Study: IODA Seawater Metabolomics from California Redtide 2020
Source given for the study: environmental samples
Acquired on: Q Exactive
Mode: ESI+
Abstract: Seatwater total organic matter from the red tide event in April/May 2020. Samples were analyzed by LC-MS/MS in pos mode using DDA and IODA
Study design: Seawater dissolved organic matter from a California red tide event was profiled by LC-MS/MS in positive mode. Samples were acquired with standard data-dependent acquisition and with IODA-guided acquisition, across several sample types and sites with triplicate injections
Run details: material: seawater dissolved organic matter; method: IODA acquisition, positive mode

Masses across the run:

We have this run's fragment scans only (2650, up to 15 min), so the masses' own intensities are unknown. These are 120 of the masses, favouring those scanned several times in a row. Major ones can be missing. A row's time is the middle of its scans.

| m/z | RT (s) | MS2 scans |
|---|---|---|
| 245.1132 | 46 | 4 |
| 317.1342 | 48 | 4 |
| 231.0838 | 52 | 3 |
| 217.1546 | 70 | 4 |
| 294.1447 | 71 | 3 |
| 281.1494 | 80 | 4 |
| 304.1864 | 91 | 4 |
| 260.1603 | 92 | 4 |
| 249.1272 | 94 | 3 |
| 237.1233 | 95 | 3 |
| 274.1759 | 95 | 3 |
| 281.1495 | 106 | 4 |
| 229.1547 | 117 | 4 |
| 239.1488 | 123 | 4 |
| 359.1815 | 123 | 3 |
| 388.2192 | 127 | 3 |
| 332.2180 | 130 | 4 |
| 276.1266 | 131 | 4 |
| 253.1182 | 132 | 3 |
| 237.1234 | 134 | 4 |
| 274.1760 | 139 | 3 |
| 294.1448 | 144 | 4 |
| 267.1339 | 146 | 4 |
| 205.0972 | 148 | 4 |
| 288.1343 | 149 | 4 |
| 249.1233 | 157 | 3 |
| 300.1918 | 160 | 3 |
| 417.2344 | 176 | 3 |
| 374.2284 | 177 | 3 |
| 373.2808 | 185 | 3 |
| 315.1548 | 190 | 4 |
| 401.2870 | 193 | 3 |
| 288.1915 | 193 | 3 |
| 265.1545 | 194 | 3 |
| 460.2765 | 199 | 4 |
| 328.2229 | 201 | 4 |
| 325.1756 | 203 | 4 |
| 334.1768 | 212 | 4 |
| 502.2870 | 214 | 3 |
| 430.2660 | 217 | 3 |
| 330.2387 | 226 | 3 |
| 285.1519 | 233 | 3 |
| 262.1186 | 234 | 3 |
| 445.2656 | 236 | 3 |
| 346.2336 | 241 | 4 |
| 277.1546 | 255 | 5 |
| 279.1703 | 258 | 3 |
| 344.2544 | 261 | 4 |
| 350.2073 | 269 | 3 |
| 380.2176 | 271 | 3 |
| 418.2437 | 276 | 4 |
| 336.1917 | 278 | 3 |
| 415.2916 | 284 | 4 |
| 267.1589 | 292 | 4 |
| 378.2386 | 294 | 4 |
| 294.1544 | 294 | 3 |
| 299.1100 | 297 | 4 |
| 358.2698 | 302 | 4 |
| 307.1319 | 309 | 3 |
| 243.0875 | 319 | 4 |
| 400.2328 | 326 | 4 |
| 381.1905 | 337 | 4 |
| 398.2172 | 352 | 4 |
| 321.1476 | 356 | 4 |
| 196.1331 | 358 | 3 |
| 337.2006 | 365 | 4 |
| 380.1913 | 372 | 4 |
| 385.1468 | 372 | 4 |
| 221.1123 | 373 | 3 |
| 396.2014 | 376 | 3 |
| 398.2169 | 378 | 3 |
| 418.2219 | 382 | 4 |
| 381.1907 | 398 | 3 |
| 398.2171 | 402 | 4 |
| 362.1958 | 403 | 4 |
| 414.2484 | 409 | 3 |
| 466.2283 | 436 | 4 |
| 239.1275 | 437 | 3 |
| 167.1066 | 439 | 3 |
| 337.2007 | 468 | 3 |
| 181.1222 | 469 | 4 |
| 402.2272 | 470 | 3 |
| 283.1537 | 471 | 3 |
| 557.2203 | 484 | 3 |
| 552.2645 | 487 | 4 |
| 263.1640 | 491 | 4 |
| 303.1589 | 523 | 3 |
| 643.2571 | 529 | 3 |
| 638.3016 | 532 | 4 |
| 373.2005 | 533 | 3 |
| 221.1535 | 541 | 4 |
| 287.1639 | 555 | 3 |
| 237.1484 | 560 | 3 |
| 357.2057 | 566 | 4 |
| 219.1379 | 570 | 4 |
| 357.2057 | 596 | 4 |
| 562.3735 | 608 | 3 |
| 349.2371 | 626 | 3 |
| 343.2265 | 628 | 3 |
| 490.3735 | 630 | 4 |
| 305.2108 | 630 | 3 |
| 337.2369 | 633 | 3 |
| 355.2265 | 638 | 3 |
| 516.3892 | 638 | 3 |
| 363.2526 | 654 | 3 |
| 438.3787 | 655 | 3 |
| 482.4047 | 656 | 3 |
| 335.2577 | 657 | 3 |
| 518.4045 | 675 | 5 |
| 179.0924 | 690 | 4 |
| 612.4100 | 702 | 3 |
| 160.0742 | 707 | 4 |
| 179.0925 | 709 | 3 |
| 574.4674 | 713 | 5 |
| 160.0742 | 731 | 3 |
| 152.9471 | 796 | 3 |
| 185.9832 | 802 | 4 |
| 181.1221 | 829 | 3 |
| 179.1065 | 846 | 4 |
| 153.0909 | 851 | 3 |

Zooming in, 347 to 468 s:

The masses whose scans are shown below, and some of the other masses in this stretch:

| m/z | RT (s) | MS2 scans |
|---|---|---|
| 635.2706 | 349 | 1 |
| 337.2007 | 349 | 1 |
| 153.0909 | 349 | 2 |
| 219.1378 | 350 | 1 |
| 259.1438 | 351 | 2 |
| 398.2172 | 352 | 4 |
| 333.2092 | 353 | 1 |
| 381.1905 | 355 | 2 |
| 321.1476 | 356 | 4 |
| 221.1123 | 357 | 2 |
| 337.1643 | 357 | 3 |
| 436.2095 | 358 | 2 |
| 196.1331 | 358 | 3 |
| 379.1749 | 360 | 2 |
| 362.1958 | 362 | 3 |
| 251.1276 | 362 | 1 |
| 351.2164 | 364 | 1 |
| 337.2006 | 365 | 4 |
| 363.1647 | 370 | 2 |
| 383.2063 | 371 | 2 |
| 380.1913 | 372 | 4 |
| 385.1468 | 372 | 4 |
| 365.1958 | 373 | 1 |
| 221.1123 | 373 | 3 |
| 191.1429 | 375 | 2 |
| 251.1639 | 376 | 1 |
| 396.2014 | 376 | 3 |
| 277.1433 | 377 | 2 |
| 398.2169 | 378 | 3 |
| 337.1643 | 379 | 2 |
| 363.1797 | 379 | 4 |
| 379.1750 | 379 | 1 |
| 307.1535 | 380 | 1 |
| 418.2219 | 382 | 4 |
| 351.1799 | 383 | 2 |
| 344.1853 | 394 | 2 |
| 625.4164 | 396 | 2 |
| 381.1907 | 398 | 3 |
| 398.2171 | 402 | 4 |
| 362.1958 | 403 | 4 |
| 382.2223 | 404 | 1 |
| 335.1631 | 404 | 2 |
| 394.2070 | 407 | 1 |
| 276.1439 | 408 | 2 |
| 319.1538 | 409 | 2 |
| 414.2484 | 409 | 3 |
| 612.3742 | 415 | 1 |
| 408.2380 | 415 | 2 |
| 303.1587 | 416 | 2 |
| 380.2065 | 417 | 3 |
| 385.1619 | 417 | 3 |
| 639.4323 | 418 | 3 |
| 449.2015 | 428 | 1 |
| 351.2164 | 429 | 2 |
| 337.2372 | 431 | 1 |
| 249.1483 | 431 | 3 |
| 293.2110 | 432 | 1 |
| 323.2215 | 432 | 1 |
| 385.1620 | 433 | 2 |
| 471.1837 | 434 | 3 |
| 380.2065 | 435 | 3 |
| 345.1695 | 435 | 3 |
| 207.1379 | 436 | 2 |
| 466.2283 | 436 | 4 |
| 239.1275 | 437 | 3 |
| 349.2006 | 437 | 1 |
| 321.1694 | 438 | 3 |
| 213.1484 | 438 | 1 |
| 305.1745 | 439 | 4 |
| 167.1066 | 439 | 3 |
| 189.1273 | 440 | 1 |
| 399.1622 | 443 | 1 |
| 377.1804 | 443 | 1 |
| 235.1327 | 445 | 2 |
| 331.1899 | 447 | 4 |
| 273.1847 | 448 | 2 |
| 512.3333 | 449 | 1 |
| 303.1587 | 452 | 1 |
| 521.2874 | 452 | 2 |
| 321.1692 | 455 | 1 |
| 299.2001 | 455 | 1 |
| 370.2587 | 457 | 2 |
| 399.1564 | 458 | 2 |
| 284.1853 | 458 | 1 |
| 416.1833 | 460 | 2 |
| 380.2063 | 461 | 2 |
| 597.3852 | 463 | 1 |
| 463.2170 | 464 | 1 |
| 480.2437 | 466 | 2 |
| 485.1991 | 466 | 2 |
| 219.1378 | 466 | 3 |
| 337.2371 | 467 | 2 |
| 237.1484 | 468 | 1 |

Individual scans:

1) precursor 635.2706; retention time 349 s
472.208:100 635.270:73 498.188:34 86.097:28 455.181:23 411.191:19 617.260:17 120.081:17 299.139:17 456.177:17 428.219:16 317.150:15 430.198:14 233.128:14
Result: Mass differences fit H2O to 617.260. Low-mass fragments fit 120.081 C8H10N+, 86.097 C5H12N+. Often a marker: 120.081 (phenylalanine immonium); isomers are possible. Candidate ion formulas, none certain: C33H39N4O9+ 0.35. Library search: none.

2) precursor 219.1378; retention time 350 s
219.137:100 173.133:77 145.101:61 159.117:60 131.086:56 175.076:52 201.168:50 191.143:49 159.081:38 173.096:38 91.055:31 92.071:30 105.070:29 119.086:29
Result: Mass differences fit CO to 191.143, CH2O2 to 173.133, C2H6O to 173.096, C2H4O2 to 159.117. Low-mass fragments fit 173.133 C13H17+, 159.117 C12H15+, 119.086 C9H11+, 105.070 C8H9+, 91.055 C7H7+. Often a marker: 91.055 (benzyl or tropylium); isomers are possible. No formula scored well. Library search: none.

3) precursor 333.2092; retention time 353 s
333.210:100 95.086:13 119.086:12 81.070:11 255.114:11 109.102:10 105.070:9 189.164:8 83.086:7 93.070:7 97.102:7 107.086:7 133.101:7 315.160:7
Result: Candidate ion formulas, none certain: C17H33O4S+ 0.81. The first would be C17H32O4S as [M+H]+. Under C17H33O4S+: assigned product ions: 189.164 C14H21+, 119.086 C9H11+, 109.102 C8H13+, 107.086 C8H11+, 105.070 C8H9+, 97.102 C7H13+, 95.086 C7H11+, 93.070 C7H9+, 83.086 C6H11+, 81.070 C6H9+. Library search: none.

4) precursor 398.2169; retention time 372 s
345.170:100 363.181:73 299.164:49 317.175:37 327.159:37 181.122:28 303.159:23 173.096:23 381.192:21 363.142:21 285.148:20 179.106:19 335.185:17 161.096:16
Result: Ion C20H32NO7+, likely [M+NH4]+ of C20H28O7; structure open.
Peak formulas, by exact mass:
- 381.192 = C20H29O7+ loss of NH3
- 363.181 = C20H27O6+ loss of H2O + NH3
- 345.170 = C20H25O5+ loss of 2 H2O + NH3
- 335.185 = C19H27O5+ loss of CH5NO2
- 327.159 = C20H23O4+
- 317.175 = C19H25O4+
- 303.159 = C18H23O4+
- 299.164 = C19H23O3+
- 285.148 = C18H21O3+
- 181.122 = C11H17O2+
- 179.106 = C11H15O2+
- 173.096 = C12H13O+
- 161.096 = C11H13O+

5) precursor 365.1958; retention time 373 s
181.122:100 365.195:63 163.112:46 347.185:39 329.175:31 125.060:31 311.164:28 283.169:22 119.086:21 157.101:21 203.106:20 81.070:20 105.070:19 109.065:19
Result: Ion formula C20H29O6+; adduct and structure open.
Peak formulas, by exact mass:
- 365.195 = precursor
- 347.185 = C20H27O5+ loss of H2O
- 329.175 = C20H25O4+ loss of 2 H2O
- 311.164 = C20H23O3+ loss of 3 H2O
- 283.169 = C19H23O2+
- 203.106 = C13H15O2+
- 181.122 = C11H17O2+
- 163.112 = C11H15O+
- 157.101 = C12H13+
- 125.060 = C7H9O2+
- 119.086 = C9H11+
- 109.065 = C7H9O+
- 105.070 = C8H9+
- 81.070 = C6H9+

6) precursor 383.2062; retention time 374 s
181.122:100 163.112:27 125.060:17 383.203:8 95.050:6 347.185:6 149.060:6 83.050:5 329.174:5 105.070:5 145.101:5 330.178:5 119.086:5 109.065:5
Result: Tentative composition C20H31O7+.
Peak formulas, by exact mass:
- 383.203 = precursor
- 347.185 = C20H27O5+ loss of 2 H2O
- 181.122 = C11H17O2+
- 163.112 = C11H15O+
- 149.060 = C9H9O2+
- 125.060 = C7H9O2+
- 119.086 = C9H11+
- 109.065 = C7H9O+
- 105.070 = C8H9+
- 95.050 = C6H7O+
- 83.050 = C5H7O+

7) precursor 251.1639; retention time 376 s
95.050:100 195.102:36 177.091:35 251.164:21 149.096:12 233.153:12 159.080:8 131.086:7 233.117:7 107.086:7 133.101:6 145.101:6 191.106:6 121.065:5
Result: Ion formula C15H23O3+; adduct and structure open.
Peak formulas, by exact mass:
- 251.164 = precursor
- 233.153 = C15H21O2+ loss of H2O
- 195.102 = C11H15O3+ loss of C4H8
- 191.106 = C12H15O2+ loss of C3H8O
- 177.091 = C11H13O2+ loss of C4H10O
- 149.096 = C10H13O+
- 121.065 = C8H9O+
- 107.086 = C8H11+
- 95.050 = C6H7O+

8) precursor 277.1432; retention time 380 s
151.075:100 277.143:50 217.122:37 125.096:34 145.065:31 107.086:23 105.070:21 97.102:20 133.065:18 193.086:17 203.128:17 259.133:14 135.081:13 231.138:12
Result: Ion formula C16H21O4+; adduct and structure open.
Peak formulas, by exact mass:
- 277.143 = precursor
- 259.133 = C16H19O3+ loss of H2O
- 231.138 = C15H19O2+ loss of CH2O2
- 217.122 = C14H17O2+ loss of C2H4O2
- 193.086 = C11H13O3+ loss of C5H8O
- 151.075 = C9H11O2+
- 145.065 = C10H9O+
- 133.065 = C9H9O+
- 125.096 = C8H13O+
- 107.086 = C8H11+
- 105.070 = C8H9+
- 97.102 = C7H13+

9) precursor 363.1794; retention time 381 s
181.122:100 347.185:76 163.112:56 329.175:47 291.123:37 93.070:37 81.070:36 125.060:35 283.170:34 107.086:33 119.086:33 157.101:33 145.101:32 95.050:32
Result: Ion formula C20H27O6+; adduct and structure open.
Peak formulas, by exact mass:
- 291.123 = C16H19O5+ loss of C4H8O
- 283.170 = C19H23O2+ loss of CH4O4
- 181.122 = C11H17O2+
- 163.112 = C11H15O+
- 157.101 = C12H13+
- 125.060 = C7H9O2+
- 119.086 = C9H11+
- 107.086 = C8H11+
- 95.050 = C6H7O+
- 93.070 = C7H9+
- 81.070 = C6H9+

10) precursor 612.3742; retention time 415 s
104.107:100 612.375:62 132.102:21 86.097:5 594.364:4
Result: Candidate ion formulas, none certain: C32H54NO10+ 0.88. Under C32H54NO10+: peaks explained: 594.364 C32H52NO9+, 132.102 C6H14NO2+, 104.107 C5H14NO+, 86.097 C5H12N+. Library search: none.

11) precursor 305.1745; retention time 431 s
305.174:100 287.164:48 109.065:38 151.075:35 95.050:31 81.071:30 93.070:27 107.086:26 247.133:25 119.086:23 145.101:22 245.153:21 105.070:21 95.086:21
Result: Level 3: related to the [M+H-2H2O]+ ion of Dihydroartemisinin, CC1CCC2C(C)C(O)OC3OC4(C)CCC1C32OO4, with +C3H4O (+56.0262 Da). Ion formula C18H25O4+. Treat the relationship as a lead only.
Peak formulas, by exact mass:
- 305.174 = precursor
- 287.164 = C18H23O3+ loss of H2O
- 247.133 = C15H19O3+ loss of C3H6O
- 245.153 = C16H21O2+ loss of C2H4O2
- 151.075 = C9H11O2+
- 119.086 = C9H11+
- 109.065 = C7H9O+
- 107.086 = C8H11+
- 105.070 = C8H9+
- 95.086 = C7H11+
- 95.050 = C6H7O+
- 93.070 = C7H9+
- 81.071 = C6H9+

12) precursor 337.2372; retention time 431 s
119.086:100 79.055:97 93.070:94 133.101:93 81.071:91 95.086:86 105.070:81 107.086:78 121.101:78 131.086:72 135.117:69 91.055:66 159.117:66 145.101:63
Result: Ion C20H33O4+, likely [M+H]+ of C20H32O4; structure open.
Peak formulas, by exact mass:
- 159.117 = C12H15+
- 135.117 = C10H15+
- 119.086 = C9H11+
- 107.086 = C8H11+
- 105.070 = C8H9+
- 95.086 = C7H11+
- 93.070 = C7H9+
- 91.055 = C7H7+
- 81.071 = C6H9+
- 79.055 = C6H7+

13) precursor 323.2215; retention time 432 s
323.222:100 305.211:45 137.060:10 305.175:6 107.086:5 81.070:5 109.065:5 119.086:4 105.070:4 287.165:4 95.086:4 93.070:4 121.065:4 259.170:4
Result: Ion formula C19H31O4+; adduct and structure open.
Peak formulas, by exact mass:
- 323.222 = precursor
- 305.211 = C19H29O3+ loss of H2O
- 259.170 = C17H23O2+
- 137.060 = C8H9O2+
- 121.065 = C8H9O+
- 119.086 = C9H11+
- 109.065 = C7H9O+
- 107.086 = C8H11+
- 105.070 = C8H9+
- 95.086 = C7H11+
- 93.070 = C7H9+
- 81.070 = C6H9+

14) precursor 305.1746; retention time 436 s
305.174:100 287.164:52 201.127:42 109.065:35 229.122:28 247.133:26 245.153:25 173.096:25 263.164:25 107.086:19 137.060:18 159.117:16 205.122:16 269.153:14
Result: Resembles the [M+H-2H2O]+ spectrum of Dihydroartemisinin (CC1CCC2C(C)C(O)OC3OC4(C)CCC1C32OO4, m/z 249.1485); the precursor differs by +C3H4O. Ion formula C18H25O4+. Treat the relationship as a lead only.
Peak formulas, by exact mass:
- 305.174 = precursor
- 287.164 = C18H23O3+ loss of H2O
- 269.153 = C18H21O2+ loss of 2 H2O
- 247.133 = C15H19O3+ loss of C3H6O
- 245.153 = C16H21O2+ loss of C2H4O2
- 229.122 = C15H17O2+ loss of C3H8O2
- 205.122 = C13H17O2+
- 201.127 = C14H17O+
- 173.096 = C12H13O+
- 137.060 = C8H9O2+
- 109.065 = C7H9O+
- 107.086 = C8H11+

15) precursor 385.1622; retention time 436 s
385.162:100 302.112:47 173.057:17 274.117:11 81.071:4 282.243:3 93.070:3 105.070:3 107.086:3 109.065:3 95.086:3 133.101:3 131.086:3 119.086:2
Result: Ion C20H26NaO6+, likely [M+Na]+ of C20H26O6; structure open.
Candidates for C20H26O6 [M+Na]+, with the chance of each:
- Enmein, C=C1C(=O)C23CC1CCC2C12COC(O)C1C(C)(C)C(O)CC2OC3=O 0.06
- Secoisolariciresinol, COc1cc(CC(CO)C(CO)Cc2ccc(O)c(OC)c2)ccc1O 0.04
- something else 0.90
Peak formulas, by exact mass:
- 385.162 = precursor
- 302.112 = C15H19NaO5+•
- 274.117 = C14H19NaO4+•
- 173.057 = C9H10NaO2+
- 119.086 = C9H11+
- 109.065 = C7H9O+
- 107.086 = C8H11+
- 105.070 = C8H9+
- 95.086 = C7H11+
- 93.070 = C7H9+
- 81.071 = C6H9+

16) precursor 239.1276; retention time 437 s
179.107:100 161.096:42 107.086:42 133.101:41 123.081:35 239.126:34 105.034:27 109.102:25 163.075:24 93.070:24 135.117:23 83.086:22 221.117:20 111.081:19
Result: Ion C13H19O4+, likely [M+H]+ of C13H18O4; structure open.
Peak formulas, by exact mass:
- 239.126 = precursor
- 221.117 = C13H17O3+ loss of H2O
- 179.107 = C11H15O2+ loss of C2H4O2
- 163.075 = C10H11O2+ loss of C3H8O2
- 161.096 = C11H13O+ loss of C2H6O3
- 135.117 = C10H15+
- 111.081 = C7H11O+
- 109.102 = C8H13+
- 107.086 = C8H11+
- 105.034 = C7H5O+
- 93.070 = C7H9+
- 83.086 = C6H11+

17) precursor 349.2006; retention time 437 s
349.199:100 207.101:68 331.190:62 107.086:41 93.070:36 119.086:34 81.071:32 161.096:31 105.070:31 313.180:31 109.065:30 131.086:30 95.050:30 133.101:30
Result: Best formula C20H28O5 as [M+H]+; not identified further.
Peak formulas, by exact mass:
- 349.199 = precursor
- 331.190 = C20H27O4+ loss of H2O
- 313.180 = C20H25O3+ loss of 2 H2O
- 207.101 = C12H15O3+
- 161.096 = C11H13O+
- 119.086 = C9H11+
- 109.065 = C7H9O+
- 107.086 = C8H11+
- 105.070 = C8H9+
- 95.050 = C6H7O+
- 93.070 = C7H9+
- 81.071 = C6H9+

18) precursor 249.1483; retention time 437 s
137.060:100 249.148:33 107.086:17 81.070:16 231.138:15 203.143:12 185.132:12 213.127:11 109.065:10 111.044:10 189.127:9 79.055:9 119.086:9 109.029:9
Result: Ion C15H21O3+, likely [M+H]+ of C15H20O3; structure open.
Peak formulas, by exact mass:
- 249.148 = precursor
- 231.138 = C15H19O2+ loss of H2O
- 213.127 = C15H17O+ loss of 2 H2O
- 203.143 = C14H19O+ loss of CH2O2
- 189.127 = C13H17O+ loss of C2H4O2
- 185.132 = C14H17+ loss of CH2O2 + H2O
- 137.060 = C8H9O2+
- 119.086 = C9H11+
- 111.044 = C6H7O2+
- 109.065 = C7H9O+
- 109.029 = C6H5O2+
- 107.086 = C8H11+
- 81.070 = C6H9+
- 79.055 = C6H7+

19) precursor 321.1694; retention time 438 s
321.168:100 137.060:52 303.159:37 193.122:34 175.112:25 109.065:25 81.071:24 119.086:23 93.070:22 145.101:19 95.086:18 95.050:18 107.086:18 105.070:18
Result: Ion formula C18H25O5+; adduct and structure open.
Peak formulas, by exact mass:
- 321.168 = precursor
- 303.159 = C18H23O4+ loss of H2O
- 193.122 = C12H17O2+
- 175.112 = C12H15O+
- 137.060 = C8H9O2+
- 119.086 = C9H11+
- 109.065 = C7H9O+
- 107.086 = C8H11+
- 105.070 = C8H9+
- 95.086 = C7H11+
- 95.050 = C6H7O+
- 93.070 = C7H9+
- 81.071 = C6H9+

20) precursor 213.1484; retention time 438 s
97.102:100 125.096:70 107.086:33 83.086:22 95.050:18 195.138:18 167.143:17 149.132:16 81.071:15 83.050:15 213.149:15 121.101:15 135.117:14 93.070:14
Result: Ion formula C12H21O3+; adduct and structure open.
Peak formulas, by exact mass:
- 213.149 = precursor
- 195.138 = C12H19O2+ loss of H2O
- 167.143 = C11H19O+ loss of CH2O2
- 149.132 = C11H17+ loss of CH2O2 + H2O
- 135.117 = C10H15+ loss of C2H6O3
- 125.096 = C8H13O+ loss of C4H8O2
- 107.086 = C8H11+
- 97.102 = C7H13+
- 95.050 = C6H7O+
- 93.070 = C7H9+
- 83.086 = C6H11+
- 83.050 = C5H7O+
- 81.071 = C6H9+

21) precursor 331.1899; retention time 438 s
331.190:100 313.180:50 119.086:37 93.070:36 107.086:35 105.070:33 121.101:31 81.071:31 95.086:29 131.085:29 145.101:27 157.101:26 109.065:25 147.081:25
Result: Ion formula C20H27O4+; adduct and structure open.
Peak formulas, by exact mass:
- 331.190 = precursor
- 313.180 = C20H25O3+ loss of H2O
- 157.101 = C12H13+
- 147.081 = C10H11O+
- 119.086 = C9H11+
- 109.065 = C7H9O+
- 107.086 = C8H11+
- 105.070 = C8H9+
- 95.086 = C7H11+
- 93.070 = C7H9+
- 81.071 = C6H9+

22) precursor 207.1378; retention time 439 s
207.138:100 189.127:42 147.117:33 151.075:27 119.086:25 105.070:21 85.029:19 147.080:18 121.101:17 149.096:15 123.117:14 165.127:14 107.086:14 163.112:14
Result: Ion formula C13H19O2+; adduct and structure open.
Peak formulas, by exact mass:
- 207.138 = precursor
- 189.127 = C13H17O+ loss of H2O
- 165.127 = C11H17O+ loss of C2H2O
- 163.112 = C11H15O+ loss of C2H4O
- 151.075 = C9H11O2+ loss of C4H8
- 149.096 = C10H13O+ loss of C3H6O
- 147.117 = C11H15+ loss of C2H4O2
- 147.080 = C10H11O+ loss of C3H8O
- 123.117 = C9H15+ loss of C4H4O2
- 119.086 = C9H11+ loss of C4H8O2
- 107.086 = C8H11+
- 105.070 = C8H9+
- 85.029 = C4H5O2+

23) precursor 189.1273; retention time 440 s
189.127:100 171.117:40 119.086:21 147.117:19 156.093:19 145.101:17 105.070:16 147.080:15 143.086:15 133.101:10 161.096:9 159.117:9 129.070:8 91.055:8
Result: Ion formula C13H17O+; adduct and structure open.
Peak formulas, by exact mass:
- 189.127 = precursor
- 171.117 = C13H15+ loss of H2O
- 161.096 = C11H13O+ loss of C2H4
- 159.117 = C12H15+ loss of CH2O
- 156.093 = C12H12+•
- 147.117 = C11H15+ loss of C2H2O
- 147.080 = C10H11O+ loss of C3H6
- 143.086 = C11H11+ loss of C2H6O
- 129.070 = C10H9+ loss of C3H8O
- 119.086 = C9H11+ loss of C4H6O
- 105.070 = C8H9+ loss of C5H8O
- 91.055 = C7H7+ loss of C6H10O

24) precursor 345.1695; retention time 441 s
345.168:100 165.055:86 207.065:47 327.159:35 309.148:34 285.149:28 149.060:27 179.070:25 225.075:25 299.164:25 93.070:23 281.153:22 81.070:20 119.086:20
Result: Ion formula C20H25O5+; adduct and structure open.
Peak formulas, by exact mass:
- 345.168 = precursor
- 327.159 = C20H23O4+ loss of H2O
- 309.148 = C20H21O3+ loss of 2 H2O
- 299.164 = C19H23O3+ loss of CH2O2
- 285.149 = C18H21O3+ loss of C2H4O2
- 281.153 = C19H21O2+ loss of CH2O2 + H2O
- 207.065 = C11H11O4+
- 179.070 = C10H11O3+
- 165.055 = C9H9O3+
- 149.060 = C9H9O2+
- 119.086 = C9H11+
- 93.070 = C7H9+
- 81.070 = C6H9+

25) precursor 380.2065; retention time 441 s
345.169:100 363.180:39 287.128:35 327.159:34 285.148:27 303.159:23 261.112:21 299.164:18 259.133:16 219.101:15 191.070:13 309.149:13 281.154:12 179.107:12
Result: Appears at about the same time as scan 15, and the two masses fit one molecule, C20H26O6, as [M+Na]+ there and [M+NH4]+ here. So this ion is probably C20H30NO6+.
Peak formulas, by exact mass:
- 363.180 = C20H27O6+ loss of NH3
- 345.169 = C20H25O5+ loss of H2O + NH3
- 327.159 = C20H23O4+ loss of 2 H2O + NH3
- 309.149 = C20H21O3+
- 303.159 = C18H23O4+ loss of C2H7NO2
- 299.164 = C19H23O3+
- 287.128 = C17H19O4+
- 285.148 = C18H21O3+
- 281.154 = C19H21O2+
- 261.112 = C15H17O4+
- 259.133 = C16H19O3+
- 219.101 = C13H15O3+
- 191.070 = C11H11O3+
- 179.107 = C11H15O2+

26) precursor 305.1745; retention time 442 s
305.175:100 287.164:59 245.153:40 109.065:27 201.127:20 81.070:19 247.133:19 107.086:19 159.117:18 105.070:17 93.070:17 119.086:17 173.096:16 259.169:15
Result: Level 3: related to the [M+H-2H2O]+ ion of Dihydroartemisinin, CC1CCC2C(C)C(O)OC3OC4(C)CCC1C32OO4, with +C3H4O (+56.0262 Da). That gives C18H25O4+. Treat the relationship as a lead only.
Peak formulas, by exact mass:
- 305.175 = precursor
- 287.164 = C18H23O3+ loss of H2O
- 259.169 = C17H23O2+ loss of CH2O2
- 247.133 = C15H19O3+ loss of C3H6O
- 245.153 = C16H21O2+ loss of C2H4O2
- 201.127 = C14H17O+
- 173.096 = C12H13O+
- 119.086 = C9H11+
- 109.065 = C7H9O+
- 107.086 = C8H11+
- 105.070 = C8H9+
- 93.070 = C7H9+
- 81.070 = C6H9+

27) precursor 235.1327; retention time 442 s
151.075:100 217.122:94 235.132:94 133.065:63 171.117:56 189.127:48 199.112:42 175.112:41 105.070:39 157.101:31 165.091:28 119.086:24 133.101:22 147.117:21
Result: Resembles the [M+H]+ spectrum of parthenolide (C=C1C(=O)OC2C1CCC(C)=CCCC1(C)OC21, m/z 249.1485); the precursor differs by -CH2. Ion C14H19O3+, neutral C14H18O3. The link is tentative.
Peak formulas, by exact mass:
- 235.132 = precursor
- 217.122 = C14H17O2+ loss of H2O
- 199.112 = C14H15O+ loss of 2 H2O
- 189.127 = C13H17O+ loss of CH2O2
- 175.112 = C12H15O+ loss of C2H4O2
- 171.117 = C13H15+ loss of CH2O2 + H2O
- 157.101 = C12H13+ loss of C2H6O3
- 151.075 = C9H11O2+ loss of C5H8O
- 147.117 = C11H15+ loss of C3H4O3
- 133.065 = C9H9O+
- 119.086 = C9H11+
- 105.070 = C8H9+

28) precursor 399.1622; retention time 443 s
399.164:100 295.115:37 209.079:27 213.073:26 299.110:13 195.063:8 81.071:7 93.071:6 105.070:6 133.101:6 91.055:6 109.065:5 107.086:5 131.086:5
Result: Ion C17H28NaO9+, likely [M+Na]+ of C17H28O9; structure open. Likely class: Carboxylic acids and derivatives.
Candidates for C17H28O9 [M+Na]+, with the chance of each:
- COC(=O)CC(C)OC(=O)CC(C)OC(=O)CC(C)OC(=O)CC(C)O (in silico) 0.15
- something else 0.85
Peak formulas, by exact mass:
- 399.164 = precursor
- 299.110 = C12H20NaO7+
- 295.115 = C13H20NaO6+
- 213.073 = C8H14NaO5+
- 209.079 = C9H14NaO4+
- 195.063 = C8H12NaO4+
- 109.065 = C7H9O+
- 107.086 = C8H11+
- 105.070 = C8H9+
- 93.071 = C7H9+
- 91.055 = C7H7+
- 81.071 = C6H9+

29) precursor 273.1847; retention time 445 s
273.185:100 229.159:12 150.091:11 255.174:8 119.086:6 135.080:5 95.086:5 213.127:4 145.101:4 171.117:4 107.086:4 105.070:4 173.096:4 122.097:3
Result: Ion formula C18H25O2+; adduct and structure open.
Peak formulas, by exact mass:
- 273.185 = precursor
- 255.174 = C18H23O+ loss of H2O
- 229.159 = C16H21O+ loss of C2H4O
- 213.127 = C15H17O+ loss of C3H8O
- 173.096 = C12H13O+
- 171.117 = C13H15+
- 119.086 = C9H11+
- 107.086 = C8H11+
- 105.070 = C8H9+
- 95.086 = C7H11+

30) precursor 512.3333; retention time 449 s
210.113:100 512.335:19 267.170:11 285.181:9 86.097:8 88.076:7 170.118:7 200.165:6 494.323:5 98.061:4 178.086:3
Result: Tentative composition C26H46N3O7+.
Peak formulas, by exact mass:
- 512.335 = precursor
- 494.323 = C26H44N3O6+ loss of H2O
- 285.181 = C14H25N2O4+
- 267.170 = C14H23N2O3+
- 210.113 = C11H16NO3+
- 200.165 = C11H22NO2+
- 170.118 = C9H16NO2+
- 88.076 = C4H10NO+
- 86.097 = C5H12N+

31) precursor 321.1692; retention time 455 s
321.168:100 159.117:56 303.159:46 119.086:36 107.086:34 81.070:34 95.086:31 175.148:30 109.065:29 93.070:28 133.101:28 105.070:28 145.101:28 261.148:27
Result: Ion formula C18H25O5+; adduct and structure open.
Peak formulas, by exact mass:
- 321.168 = precursor
- 303.159 = C18H23O4+ loss of H2O
- 261.148 = C16H21O3+ loss of C2H4O2
- 175.148 = C13H19+
- 159.117 = C12H15+
- 119.086 = C9H11+
- 109.065 = C7H9O+
- 107.086 = C8H11+
- 105.070 = C8H9+
- 95.086 = C7H11+
- 93.070 = C7H9+
- 81.070 = C6H9+

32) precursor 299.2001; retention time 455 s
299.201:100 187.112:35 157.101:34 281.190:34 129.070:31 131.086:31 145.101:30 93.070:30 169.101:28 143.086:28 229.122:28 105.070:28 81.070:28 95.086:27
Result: Ion formula C20H27O2+; adduct and structure open.
Peak formulas, by exact mass:
- 299.201 = precursor
- 281.190 = C20H25O+ loss of H2O
- 229.122 = C15H17O2+ loss of C5H10
- 187.112 = C13H15O+
- 169.101 = C13H13+
- 157.101 = C12H13+
- 143.086 = C11H11+
- 129.070 = C10H9+
- 105.070 = C8H9+
- 95.086 = C7H11+
- 93.070 = C7H9+
- 81.070 = C6H9+

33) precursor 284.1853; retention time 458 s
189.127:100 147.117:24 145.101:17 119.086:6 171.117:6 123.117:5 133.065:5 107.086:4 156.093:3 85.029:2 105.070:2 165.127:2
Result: Ion formula C15H26NO4+; adduct and structure open.
Peak formulas, by exact mass:
- 189.127 = C13H17O+
- 171.117 = C13H15+
- 147.117 = C11H15+
- 133.065 = C9H9O+
- 123.117 = C9H15+
- 119.086 = C9H11+
- 107.086 = C8H11+

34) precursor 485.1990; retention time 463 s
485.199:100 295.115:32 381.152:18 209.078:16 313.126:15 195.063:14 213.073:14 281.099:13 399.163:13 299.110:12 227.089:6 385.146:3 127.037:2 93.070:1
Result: Ion C21H34NaO11+, likely [M+Na]+ of C21H34O11; structure open. Likely class: Carboxylic acids and derivatives.
Candidates for C21H34O11 [M+Na]+, with the chance of each:
- COC(=O)CC(C)OC(=O)CC(C)OC(=O)CC(C)OC(=O)CC(C)OC(=O)CC(C)O (in silico) 0.13
- something else 0.87
Peak formulas, by exact mass:
- 485.199 = precursor
- 399.163 = C17H28NaO9+ loss of C4H6O2
- 385.146 = C16H26NaO9+
- 381.152 = C17H26NaO8+
- 313.126 = C13H22NaO7+
- 299.110 = C12H20NaO7+
- 295.115 = C13H20NaO6+
- 281.099 = C12H18NaO6+
- 227.089 = C9H16NaO5+
- 213.073 = C8H14NaO5+
- 209.078 = C9H14NaO4+
- 195.063 = C8H12NaO4+
- 127.037 = C4H8NaO3+

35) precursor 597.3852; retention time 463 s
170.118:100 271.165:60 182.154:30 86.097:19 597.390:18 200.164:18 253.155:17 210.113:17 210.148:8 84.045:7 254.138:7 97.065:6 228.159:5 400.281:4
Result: Tentative composition C30H53N4O8+.
Peak formulas, by exact mass:
- 597.390 = precursor
- 400.281 = C20H38N3O5+
- 271.165 = C13H23N2O4+
- 254.138 = C13H20NO4+
- 253.155 = C13H21N2O3+
- 228.159 = C12H22NO3+
- 210.148 = C12H20NO2+
- 210.113 = C11H16NO3+
- 200.164 = C11H22NO2+
- 182.154 = C11H20NO+
- 170.118 = C9H16NO2+
- 97.065 = C6H9O+
- 86.097 = C5H12N+
- 84.045 = C4H6NO+

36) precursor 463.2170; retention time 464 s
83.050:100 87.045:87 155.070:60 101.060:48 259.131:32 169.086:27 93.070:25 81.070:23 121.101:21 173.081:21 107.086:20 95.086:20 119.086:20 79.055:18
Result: Appears at about the same time as scan 34, and the two masses fit one molecule, C21H34O11, as [M+Na]+ there and [M+H]+ here. The ion is then C21H35O11+.
Peak formulas, by exact mass:
- 173.081 = C8H13O4+
- 169.086 = C9H13O3+
- 155.070 = C8H11O3+
- 119.086 = C9H11+
- 107.086 = C8H11+
- 101.060 = C5H9O2+
- 95.086 = C7H11+
- 93.070 = C7H9+
- 87.045 = C4H7O2+
- 83.050 = C5H7O+
- 81.070 = C6H9+
- 79.055 = C6H7+

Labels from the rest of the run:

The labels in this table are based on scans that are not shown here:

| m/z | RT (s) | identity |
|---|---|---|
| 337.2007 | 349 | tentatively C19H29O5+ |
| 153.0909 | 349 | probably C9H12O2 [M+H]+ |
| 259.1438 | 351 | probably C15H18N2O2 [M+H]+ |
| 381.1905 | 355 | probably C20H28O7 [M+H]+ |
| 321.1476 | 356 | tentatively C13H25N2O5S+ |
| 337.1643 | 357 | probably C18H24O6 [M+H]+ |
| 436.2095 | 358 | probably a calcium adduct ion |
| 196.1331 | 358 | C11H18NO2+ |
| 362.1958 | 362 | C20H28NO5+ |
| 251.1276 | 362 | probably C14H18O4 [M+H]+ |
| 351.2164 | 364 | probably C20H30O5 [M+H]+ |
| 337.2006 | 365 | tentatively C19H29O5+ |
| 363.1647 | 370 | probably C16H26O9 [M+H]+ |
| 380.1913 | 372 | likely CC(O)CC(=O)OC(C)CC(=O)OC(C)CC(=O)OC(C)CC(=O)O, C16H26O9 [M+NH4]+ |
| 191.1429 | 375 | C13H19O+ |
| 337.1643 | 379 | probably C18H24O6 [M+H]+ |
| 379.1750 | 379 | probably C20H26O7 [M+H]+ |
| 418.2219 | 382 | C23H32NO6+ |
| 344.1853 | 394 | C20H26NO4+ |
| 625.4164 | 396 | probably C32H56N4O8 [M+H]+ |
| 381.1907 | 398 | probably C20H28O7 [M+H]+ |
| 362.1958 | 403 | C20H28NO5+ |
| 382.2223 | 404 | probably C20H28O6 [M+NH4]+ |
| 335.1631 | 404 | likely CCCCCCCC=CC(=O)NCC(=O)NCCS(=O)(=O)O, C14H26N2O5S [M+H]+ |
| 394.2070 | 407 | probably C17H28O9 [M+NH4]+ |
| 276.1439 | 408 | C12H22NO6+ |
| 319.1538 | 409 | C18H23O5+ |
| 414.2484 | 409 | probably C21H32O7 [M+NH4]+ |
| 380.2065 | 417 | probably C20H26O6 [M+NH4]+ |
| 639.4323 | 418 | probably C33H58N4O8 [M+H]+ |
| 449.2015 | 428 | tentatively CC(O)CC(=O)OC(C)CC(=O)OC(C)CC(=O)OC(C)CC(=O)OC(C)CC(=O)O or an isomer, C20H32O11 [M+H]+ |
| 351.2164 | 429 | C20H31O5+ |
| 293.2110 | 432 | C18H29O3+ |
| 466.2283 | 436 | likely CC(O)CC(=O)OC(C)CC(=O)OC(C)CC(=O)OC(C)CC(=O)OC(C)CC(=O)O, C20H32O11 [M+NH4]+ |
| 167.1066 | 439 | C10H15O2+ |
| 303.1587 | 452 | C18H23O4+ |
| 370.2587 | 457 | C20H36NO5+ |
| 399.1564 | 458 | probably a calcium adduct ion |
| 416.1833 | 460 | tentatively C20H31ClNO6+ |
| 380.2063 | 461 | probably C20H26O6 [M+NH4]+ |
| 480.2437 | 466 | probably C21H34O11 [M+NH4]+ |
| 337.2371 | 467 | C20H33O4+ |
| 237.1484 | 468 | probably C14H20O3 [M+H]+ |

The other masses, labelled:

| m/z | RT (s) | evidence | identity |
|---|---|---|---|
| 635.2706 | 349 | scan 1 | unassigned |
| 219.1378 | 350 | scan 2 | unassigned |
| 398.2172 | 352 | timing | probably [M+NH4]+ of the molecule that gives 381.1905 (C20H28O7) |
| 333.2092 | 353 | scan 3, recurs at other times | unassigned (perhaps background, or a peak's tail) |
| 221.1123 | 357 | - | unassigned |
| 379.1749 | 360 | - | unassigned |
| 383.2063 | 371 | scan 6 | tentatively C20H31O7+ |
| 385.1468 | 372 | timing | probably [M+Na]+ of the molecule that gives 380.1913 (C16H26O9) |
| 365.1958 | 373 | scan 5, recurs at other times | C20H29O6+ (perhaps background, or a peak's tail) |
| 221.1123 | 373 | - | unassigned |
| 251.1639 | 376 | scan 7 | C15H23O3+ |
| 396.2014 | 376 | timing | probably [M+NH4]+ of the molecule that gives 379.1750 (C20H26O7) |
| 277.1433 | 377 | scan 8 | C16H21O4+ |
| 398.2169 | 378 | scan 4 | probably C20H28O7 [M+NH4]+ |
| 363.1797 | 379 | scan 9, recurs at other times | C20H27O6+ (perhaps background, or a peak's tail) |
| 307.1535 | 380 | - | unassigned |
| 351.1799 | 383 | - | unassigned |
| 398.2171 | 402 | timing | probably [M+NH4]+ of the molecule that gives 381.1907 (C20H28O7) |
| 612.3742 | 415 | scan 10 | unassigned |
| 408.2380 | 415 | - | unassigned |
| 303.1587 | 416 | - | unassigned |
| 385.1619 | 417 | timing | probably [M+Na]+ of the molecule that gives 380.2065 (C20H26O6) |
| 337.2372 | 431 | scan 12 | probably C20H32O4 [M+H]+ |
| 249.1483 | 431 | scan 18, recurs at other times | probably C15H20O3 [M+H]+ (perhaps background, or a peak's tail) |
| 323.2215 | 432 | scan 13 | C19H31O4+ |
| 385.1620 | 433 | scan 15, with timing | probably [M+Na]+ of the molecule that gives 380.2065 (C20H26O6) |
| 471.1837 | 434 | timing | probably [M+Na]+ of the molecule that gives 466.2283 (C20H32O11) |
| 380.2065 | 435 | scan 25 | probably C20H26O6 [M+NH4]+ |
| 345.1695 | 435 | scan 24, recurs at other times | C20H25O5+ (perhaps background, or a peak's tail) |
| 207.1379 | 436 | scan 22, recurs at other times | C13H19O2+ (perhaps background, or a peak's tail) |
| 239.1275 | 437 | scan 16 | probably C13H18O4 [M+H]+ |
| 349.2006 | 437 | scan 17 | probably C20H28O5 [M+H]+ |
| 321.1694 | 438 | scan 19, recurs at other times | C18H25O5+ (perhaps background, or a peak's tail) |
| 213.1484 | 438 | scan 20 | C12H21O3+ |
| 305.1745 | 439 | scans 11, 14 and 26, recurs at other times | C18H25O4+ (perhaps background, or a peak's tail) |
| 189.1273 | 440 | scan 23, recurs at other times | C13H17O+ (perhaps background, or a peak's tail) |
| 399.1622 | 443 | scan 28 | probably C17H28O9 [M+Na]+ |
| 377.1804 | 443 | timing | probably [M+H]+ of the molecule that gives 399.1622 (C17H28O9) |
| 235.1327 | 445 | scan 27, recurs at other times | probably C14H18O3 [M+H]+ (perhaps background, or a peak's tail) |
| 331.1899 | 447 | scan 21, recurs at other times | C20H27O4+ (perhaps background, or a peak's tail) |
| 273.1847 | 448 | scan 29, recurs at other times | C18H25O2+ (perhaps background, or a peak's tail) |
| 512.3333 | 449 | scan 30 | tentatively C26H46N3O7+ |
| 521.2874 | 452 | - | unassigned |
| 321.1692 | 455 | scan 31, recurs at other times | C18H25O5+ (perhaps background, or a peak's tail) |
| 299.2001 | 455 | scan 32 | C20H27O2+ |
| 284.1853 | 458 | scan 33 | C15H26NO4+ |
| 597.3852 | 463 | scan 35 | tentatively C30H53N4O8+ |
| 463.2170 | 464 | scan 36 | probably C21H34O11 [M+H]+ |
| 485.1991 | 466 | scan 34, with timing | probably [M+Na]+ of the molecule that gives 463.2170 (C21H34O11) |
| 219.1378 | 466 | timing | probably [M+H-H2O]+ of the molecule that gives 237.1484 (C14H20O3) |

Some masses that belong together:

- At 355 s, 2 masses probably come from one molecule, C20H28O7: 381.1905 [M+H]+ and 398.2172 [M+NH4]+.
- At 372 s, 2 masses probably come from one molecule, likely CC(O)CC(=O)OC(C)CC(=O)OC(C)CC(=O)OC(C)CC(=O)O (C16H26O9): 380.1913 [M+NH4]+ and 385.1468 [M+Na]+.
- At 379 s, 2 masses probably come from one molecule, C20H26O7: 379.1750 [M+H]+ and 396.2014 [M+NH4]+.
- At 398 s, 2 masses probably come from one molecule, C20H28O7: 381.1907 [M+H]+ and 398.2171 [M+NH4]+.
- At 417 s, 2 masses probably come from one molecule, C20H26O6: 380.2065 [M+NH4]+ and 385.1619 [M+Na]+.
- At 435 s, 2 masses probably come from one molecule, C20H26O6: 380.2065 [M+NH4]+ and 385.1620 [M+Na]+.
- At 436 s, 2 masses probably come from one molecule, likely CC(O)CC(=O)OC(C)CC(=O)OC(C)CC(=O)OC(C)CC(=O)OC(C)CC(=O)O (C20H32O11): 466.2283 [M+NH4]+ and 471.1837 [M+Na]+.
- At 443 s, 2 masses probably come from one molecule, C17H28O9: 399.1622 [M+Na]+ and 377.1804 [M+H]+.
- At 464 s, 2 masses probably come from one molecule, C21H34O11: 463.2170 [M+H]+ and 485.1991 [M+Na]+.
- At 468 s, 2 masses probably come from one molecule, C14H20O3: 237.1484 [M+H]+ and 219.1378 [M+H-H2O]+.